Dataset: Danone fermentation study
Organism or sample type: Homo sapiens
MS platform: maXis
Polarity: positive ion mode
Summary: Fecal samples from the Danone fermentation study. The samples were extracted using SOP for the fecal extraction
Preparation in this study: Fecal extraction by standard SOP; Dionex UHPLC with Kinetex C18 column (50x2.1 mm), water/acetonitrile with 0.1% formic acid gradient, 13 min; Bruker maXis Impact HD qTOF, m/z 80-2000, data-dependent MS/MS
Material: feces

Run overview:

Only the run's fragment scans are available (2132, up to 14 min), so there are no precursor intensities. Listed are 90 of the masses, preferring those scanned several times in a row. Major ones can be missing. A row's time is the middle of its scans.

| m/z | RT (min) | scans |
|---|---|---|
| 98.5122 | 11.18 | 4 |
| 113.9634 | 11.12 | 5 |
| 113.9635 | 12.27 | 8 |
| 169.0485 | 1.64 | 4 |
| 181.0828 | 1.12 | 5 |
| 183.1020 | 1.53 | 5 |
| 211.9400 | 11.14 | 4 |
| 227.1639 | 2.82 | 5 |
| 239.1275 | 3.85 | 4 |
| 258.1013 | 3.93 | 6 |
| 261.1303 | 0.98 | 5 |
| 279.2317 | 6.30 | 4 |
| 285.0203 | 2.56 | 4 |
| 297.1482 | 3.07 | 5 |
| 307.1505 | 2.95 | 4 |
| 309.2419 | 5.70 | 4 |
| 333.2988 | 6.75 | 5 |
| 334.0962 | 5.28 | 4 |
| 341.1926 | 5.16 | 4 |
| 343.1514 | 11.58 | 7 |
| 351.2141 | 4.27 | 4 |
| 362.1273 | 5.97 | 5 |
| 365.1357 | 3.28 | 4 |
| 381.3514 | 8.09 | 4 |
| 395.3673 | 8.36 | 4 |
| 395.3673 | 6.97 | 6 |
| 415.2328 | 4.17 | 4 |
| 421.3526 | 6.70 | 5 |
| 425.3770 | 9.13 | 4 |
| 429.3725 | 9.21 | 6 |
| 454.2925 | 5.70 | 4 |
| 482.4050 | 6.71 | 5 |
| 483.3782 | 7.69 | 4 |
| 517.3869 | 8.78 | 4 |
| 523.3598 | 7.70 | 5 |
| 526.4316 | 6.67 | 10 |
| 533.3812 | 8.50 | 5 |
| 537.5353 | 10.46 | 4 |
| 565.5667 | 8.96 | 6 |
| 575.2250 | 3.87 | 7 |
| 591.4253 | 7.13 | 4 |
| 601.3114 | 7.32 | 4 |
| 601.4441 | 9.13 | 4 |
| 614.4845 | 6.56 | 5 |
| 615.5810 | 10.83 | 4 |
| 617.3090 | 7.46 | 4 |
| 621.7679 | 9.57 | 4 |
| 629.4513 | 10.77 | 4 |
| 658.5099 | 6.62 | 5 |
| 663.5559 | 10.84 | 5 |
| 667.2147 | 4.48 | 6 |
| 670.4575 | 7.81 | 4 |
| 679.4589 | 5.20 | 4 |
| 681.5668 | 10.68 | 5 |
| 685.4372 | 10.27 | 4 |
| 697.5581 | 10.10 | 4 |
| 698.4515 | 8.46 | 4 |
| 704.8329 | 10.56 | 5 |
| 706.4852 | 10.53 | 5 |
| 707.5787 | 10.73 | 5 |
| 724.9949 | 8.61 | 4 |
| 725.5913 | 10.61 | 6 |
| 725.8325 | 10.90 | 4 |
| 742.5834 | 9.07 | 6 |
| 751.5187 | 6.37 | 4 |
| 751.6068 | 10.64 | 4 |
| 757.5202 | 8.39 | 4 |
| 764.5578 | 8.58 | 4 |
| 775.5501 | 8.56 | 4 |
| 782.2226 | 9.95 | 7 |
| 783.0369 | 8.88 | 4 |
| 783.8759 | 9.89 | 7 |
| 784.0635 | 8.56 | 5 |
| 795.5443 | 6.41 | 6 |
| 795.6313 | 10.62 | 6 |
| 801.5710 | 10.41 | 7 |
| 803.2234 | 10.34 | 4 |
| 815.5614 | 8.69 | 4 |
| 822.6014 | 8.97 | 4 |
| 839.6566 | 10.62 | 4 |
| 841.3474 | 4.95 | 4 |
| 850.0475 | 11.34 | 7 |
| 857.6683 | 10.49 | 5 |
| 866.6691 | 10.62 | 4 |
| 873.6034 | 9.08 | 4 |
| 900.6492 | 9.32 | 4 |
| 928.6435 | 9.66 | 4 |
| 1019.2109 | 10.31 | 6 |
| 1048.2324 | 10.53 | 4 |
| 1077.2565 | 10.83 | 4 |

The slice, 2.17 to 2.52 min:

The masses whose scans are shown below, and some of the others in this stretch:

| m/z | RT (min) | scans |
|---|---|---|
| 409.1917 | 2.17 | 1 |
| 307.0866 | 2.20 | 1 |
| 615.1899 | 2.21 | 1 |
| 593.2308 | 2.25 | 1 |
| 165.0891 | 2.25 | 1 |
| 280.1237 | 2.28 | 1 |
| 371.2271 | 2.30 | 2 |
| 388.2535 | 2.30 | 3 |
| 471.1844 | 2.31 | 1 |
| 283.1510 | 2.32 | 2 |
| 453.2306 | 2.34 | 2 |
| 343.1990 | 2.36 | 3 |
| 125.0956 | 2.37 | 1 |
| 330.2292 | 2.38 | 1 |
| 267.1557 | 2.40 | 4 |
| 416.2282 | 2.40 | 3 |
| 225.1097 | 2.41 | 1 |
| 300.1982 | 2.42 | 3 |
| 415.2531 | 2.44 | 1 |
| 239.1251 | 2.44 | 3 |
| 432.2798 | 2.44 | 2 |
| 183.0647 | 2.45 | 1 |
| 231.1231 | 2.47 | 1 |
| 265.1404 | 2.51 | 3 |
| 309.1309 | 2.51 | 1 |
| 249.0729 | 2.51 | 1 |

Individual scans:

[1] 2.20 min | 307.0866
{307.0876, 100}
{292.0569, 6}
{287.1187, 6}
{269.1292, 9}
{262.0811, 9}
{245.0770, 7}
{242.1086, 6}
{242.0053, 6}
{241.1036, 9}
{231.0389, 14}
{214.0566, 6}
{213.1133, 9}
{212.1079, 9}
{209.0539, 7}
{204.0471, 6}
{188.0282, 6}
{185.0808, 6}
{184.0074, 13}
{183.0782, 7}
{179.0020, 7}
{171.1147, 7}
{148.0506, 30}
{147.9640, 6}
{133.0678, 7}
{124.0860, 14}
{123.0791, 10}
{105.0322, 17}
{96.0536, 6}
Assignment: The ion is C13H15N4O3S+. A better scan would help confirm this.

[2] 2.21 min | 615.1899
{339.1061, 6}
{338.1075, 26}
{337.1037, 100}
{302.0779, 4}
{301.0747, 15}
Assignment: No confident formula. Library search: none.

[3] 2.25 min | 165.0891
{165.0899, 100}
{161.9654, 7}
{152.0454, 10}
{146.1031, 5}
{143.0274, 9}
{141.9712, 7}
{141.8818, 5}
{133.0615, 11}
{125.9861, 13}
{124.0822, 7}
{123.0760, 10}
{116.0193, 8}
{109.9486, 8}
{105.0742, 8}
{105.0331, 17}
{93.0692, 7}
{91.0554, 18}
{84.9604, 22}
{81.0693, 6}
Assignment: Low-mass fragments fit 93.0692 C7H9+, 81.0693 C6H9+. No confident formula. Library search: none.

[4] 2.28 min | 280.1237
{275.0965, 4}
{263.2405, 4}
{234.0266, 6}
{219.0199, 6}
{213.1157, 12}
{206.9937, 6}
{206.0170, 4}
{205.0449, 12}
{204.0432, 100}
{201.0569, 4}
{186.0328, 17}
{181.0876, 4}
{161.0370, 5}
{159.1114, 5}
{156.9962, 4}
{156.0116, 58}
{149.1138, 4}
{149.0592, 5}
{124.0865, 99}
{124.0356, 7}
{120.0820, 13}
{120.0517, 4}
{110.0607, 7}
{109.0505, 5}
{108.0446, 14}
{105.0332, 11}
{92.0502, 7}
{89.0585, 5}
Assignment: Low-mass fragments fit 124.0865 C6H10N3+, 110.0607 C6H8NO+, 92.0502 C6H6N+. No confident formula. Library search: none.

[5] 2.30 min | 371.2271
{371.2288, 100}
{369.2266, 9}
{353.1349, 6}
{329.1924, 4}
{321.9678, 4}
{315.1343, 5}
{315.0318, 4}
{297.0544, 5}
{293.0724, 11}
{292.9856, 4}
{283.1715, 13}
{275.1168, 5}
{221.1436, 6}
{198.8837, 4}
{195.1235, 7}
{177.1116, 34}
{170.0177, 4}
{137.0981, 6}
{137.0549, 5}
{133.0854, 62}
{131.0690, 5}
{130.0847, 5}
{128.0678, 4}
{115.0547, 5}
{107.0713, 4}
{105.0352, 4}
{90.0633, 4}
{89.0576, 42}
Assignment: Tentative composition C16H35O9+. (p = 0.66).
Peaks:
115.0547 C9H7+
133.0854 C6H13O3+
177.1116 C8H17O4+
195.1235 C8H19O5+
371.2288 C16H35O9+ (precursor)

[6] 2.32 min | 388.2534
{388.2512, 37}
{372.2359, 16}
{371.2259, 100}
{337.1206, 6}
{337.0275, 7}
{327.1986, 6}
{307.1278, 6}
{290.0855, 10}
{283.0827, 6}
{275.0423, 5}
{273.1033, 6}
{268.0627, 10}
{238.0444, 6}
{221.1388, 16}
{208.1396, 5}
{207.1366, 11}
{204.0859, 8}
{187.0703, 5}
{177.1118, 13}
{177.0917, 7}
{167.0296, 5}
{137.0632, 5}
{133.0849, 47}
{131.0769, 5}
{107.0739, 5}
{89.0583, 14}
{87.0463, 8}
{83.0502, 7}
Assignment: Likely Octaethylene glycol, OCCOCCOCCOCCOCCOCCOCCOCCO (C16H34O9, [M+NH4]+). (p = 0.83).
Possible structures for C16H34O9 [M+NH4]+ (probability):
Octaethylene glycol, OCCOCCOCCOCCOCCOCCOCCOCCO, p=83%
other, p=17%
Peaks:
133.0849 C6H13O3+ from *CCOCCOCCO
177.0917 C11H13O2+
177.1118 C8H17O4+ from *CCOCCOCCOCCO
204.0859 C8H14NO5+
207.1366 C13H19O2+
371.2259 C16H35O9+ loss of NH3
388.2512 C16H38NO9+ (precursor)

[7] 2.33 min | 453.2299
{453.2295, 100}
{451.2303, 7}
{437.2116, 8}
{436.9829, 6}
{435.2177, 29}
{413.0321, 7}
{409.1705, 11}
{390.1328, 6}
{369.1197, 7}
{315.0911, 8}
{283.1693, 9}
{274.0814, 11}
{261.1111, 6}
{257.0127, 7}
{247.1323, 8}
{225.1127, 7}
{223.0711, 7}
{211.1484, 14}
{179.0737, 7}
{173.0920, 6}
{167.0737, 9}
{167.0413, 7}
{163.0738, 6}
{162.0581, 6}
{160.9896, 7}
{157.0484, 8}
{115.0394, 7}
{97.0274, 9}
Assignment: Neutral losses: H2O to 435.2177. Low-mass fragments fit 115.0394 C5H7O3+. No confident formula. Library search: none.

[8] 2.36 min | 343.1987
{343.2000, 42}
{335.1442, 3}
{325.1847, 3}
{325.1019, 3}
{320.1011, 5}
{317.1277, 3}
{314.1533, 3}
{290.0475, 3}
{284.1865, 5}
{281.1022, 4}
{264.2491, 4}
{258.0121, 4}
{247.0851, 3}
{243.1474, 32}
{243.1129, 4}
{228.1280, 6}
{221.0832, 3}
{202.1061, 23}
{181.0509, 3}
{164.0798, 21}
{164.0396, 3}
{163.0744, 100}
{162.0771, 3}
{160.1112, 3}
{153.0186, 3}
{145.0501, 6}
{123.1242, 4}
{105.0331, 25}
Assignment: Formula candidates: C15H27N4O5+, score 0.30. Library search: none.

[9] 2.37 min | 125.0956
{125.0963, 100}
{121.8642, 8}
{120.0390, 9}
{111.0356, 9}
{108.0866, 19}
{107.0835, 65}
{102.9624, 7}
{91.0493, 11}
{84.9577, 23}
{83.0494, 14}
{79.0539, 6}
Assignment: The ion is C8H13O+. A better scan would help confirm this.

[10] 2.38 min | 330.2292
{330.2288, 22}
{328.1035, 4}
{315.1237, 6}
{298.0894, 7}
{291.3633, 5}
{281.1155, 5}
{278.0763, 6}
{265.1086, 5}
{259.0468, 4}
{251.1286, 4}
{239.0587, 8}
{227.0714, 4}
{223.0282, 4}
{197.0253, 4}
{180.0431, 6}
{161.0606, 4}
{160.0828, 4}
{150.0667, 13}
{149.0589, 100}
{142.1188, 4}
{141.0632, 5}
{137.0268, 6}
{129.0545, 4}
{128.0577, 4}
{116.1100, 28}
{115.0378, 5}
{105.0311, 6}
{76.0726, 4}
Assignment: Tentative composition C17H32NO5+. A better scan would help confirm this. (p = 0.80).
Peaks:
115.0378 C5H7O3+
129.0545 C6H9O3+
149.0589 C9H9O2+
150.0667 C9H10O2+•
330.2288 C17H32NO5+ (precursor)

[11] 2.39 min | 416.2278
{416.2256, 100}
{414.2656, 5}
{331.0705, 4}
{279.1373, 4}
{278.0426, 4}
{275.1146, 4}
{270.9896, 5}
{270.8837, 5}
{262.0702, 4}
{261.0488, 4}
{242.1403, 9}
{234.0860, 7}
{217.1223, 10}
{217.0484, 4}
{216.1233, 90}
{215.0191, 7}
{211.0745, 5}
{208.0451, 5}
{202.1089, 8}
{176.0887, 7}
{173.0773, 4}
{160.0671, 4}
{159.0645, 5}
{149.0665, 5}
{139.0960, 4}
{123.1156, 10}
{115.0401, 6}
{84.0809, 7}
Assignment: Ion C20H34NO8+, likely [M+H]+ of C20H33NO8; structure open. A better scan would help confirm this. (p = 0.89).
Peaks:
84.0809 C5H10N+
159.0645 C7H11O4+
208.0451 C6H10NO7+
211.0745 C14H11O2+
215.0191 C8H7O7+
216.1233 C10H18NO4+
217.0484 C12H9O4+
217.1223 C14H17O2+
416.2256 C20H34NO8+ (precursor)

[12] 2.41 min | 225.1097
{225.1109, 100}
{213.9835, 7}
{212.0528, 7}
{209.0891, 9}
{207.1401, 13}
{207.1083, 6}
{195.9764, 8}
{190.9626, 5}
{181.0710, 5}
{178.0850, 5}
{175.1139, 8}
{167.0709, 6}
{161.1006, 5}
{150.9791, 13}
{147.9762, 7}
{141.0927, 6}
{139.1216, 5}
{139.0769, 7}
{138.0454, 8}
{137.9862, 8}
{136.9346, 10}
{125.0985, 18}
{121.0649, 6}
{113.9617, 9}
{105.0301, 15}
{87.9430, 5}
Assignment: Tentative composition C10H18NaO4+. A better scan would help confirm this.

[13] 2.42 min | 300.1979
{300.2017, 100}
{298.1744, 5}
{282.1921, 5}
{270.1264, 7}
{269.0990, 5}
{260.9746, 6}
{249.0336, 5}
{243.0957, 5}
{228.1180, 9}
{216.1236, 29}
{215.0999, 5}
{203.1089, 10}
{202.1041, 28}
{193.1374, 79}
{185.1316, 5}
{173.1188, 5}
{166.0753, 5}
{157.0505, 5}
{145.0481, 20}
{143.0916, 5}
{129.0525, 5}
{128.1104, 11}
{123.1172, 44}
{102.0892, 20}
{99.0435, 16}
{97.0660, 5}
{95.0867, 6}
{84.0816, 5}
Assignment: Low-mass fragments fit 123.1172 C9H15+, 84.0816 C5H10N+. No confident formula. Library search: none.

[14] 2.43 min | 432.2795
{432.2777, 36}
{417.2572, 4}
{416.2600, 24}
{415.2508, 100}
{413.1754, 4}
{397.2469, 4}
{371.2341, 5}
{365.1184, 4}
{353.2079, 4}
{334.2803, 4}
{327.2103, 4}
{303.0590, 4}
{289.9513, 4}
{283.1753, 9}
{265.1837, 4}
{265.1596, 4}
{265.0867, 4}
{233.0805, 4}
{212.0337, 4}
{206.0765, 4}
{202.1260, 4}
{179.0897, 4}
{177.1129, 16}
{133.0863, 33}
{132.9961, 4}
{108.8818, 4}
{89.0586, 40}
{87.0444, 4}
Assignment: Tentatively Nonaethylene glycol, OCCOCCOCCOCCOCCOCCOCCOCCOCCO (C18H38O10, [M+NH4]+). This ion alone may not settle the call. (p = 0.55).
Peaks:
87.0444 C4H7O2+
89.0586 C4H9O2+
133.0863 C6H13O3+
283.1753 C12H27O7+
415.2508 C18H39O10+ loss of NH3
432.2777 C18H42NO10+ (precursor)

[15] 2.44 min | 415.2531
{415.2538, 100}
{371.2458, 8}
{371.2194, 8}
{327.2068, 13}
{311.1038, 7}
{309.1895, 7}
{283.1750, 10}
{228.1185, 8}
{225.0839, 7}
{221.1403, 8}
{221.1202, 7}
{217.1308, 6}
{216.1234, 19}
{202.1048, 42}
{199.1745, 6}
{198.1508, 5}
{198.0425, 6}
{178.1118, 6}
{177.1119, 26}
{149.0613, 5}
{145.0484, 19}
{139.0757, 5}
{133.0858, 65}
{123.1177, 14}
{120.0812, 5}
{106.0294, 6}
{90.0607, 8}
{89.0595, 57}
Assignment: Appears at about the same time as scan 14, and the two masses fit one molecule, C18H38O10, as [M+NH4]+ there and [M+H]+ here. Likely Nonaethylene glycol, OCCOCCOCCOCCOCCOCCOCCOCCOCCO (C18H38O10, [M+H]+). A better scan would help confirm this. (p = 0.74).
Possible structures for C18H38O10 [M+H]+ (probability):
Nonaethylene glycol, OCCOCCOCCOCCOCCOCCOCCOCCOCCO, p=74%
OCCOCCOCCOCC(COCCO)COCCOCCOCCO, p=6%
other, p=20%
Peaks:
89.0595 C4H9O2+ from *CCOCCO
133.0858 C6H13O3+ from *CCOCCOCCO
139.0757 C8H11O2+
145.0484 C6H9O4+
177.1119 C8H17O4+ from *CCOCCOCCOCCO
283.1750 C12H27O7+ from *OCCOCCOCCOCCOCCOCCO
309.1895 C14H29O7+ from *CCOCCOCCOCCOCCOCCOCCO
415.2538 C18H39O10+ (precursor)

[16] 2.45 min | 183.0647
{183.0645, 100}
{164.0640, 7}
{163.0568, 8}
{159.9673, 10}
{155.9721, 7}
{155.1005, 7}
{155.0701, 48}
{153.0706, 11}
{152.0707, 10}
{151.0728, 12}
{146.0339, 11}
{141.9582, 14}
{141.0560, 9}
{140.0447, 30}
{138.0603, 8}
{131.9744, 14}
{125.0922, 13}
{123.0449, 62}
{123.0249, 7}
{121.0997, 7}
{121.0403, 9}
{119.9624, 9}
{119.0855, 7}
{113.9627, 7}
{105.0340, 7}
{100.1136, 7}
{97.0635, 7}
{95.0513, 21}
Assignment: The ion is C9H11O4+.

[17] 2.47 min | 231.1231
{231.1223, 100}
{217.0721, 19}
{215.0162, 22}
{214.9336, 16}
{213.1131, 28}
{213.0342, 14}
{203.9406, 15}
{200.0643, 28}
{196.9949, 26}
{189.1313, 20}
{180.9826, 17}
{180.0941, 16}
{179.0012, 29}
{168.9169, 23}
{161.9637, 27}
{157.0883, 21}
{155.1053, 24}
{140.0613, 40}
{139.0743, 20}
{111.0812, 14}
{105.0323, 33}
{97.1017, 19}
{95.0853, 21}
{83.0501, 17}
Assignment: Tentative composition C11H19O5+. A better scan would help confirm this.

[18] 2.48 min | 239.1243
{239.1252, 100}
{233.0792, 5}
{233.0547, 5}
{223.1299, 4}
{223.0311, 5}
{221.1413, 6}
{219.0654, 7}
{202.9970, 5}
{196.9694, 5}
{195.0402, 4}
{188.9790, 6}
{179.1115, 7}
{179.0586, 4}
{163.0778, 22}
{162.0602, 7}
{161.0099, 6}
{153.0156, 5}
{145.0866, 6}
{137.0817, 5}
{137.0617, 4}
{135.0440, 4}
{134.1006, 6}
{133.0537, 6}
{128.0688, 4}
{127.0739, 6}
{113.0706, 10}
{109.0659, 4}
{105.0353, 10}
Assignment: Tentative composition C11H20NaO4+. A better scan would help confirm this.

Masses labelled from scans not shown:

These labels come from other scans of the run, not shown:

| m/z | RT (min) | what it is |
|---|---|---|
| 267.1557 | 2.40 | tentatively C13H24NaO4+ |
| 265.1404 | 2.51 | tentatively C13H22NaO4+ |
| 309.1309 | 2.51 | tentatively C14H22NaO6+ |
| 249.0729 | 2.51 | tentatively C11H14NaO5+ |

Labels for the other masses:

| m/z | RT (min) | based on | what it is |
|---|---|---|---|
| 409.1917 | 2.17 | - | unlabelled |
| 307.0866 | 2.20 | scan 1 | probably C13H15N4O3S+ |
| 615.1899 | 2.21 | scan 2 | unlabelled |
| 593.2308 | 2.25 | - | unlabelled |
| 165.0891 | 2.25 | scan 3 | unlabelled |
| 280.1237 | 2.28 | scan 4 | unlabelled |
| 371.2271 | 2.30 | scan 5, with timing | probably [M+H]+ of the molecule that gives 388.2535 (likely Octaethylene glycol), usually a lab contaminant |
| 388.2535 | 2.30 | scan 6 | likely Octaethylene glycol, C16H34O9 [M+NH4]+, usually a lab contaminant |
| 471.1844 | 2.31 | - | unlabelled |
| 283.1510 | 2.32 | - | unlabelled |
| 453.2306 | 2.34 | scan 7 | unlabelled |
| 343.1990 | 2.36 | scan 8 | unlabelled |
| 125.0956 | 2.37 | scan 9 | probably C8H13O+ |
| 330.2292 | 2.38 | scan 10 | tentatively C17H32NO5+ |
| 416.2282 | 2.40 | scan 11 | probably C20H33NO8 [M+H]+ |
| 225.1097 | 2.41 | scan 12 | tentatively C10H18NaO4+ |
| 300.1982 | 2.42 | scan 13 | unlabelled |
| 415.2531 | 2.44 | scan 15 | likely Nonaethylene glycol, C18H38O10 [M+H]+, usually a lab contaminant |
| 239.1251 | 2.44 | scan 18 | tentatively C11H20NaO4+ |
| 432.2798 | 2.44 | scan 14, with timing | probably [M+NH4]+ of the molecule that gives 415.2531 (likely Nonaethylene glycol), usually a lab contaminant |
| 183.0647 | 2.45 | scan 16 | probably C9H11O4+ |
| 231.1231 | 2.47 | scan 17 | tentatively C11H19O5+ |

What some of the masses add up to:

- At 2.30 min, 2 masses probably come from one molecule, likely Octaethylene glycol (C16H34O9), usually a lab contaminant: 388.2535 [M+NH4]+ and 371.2271 [M+H]+.
- At 2.44 min, 2 masses probably come from one molecule, likely Nonaethylene glycol (C18H38O10), usually a lab contaminant: 415.2531 [M+H]+ and 432.2798 [M+NH4]+.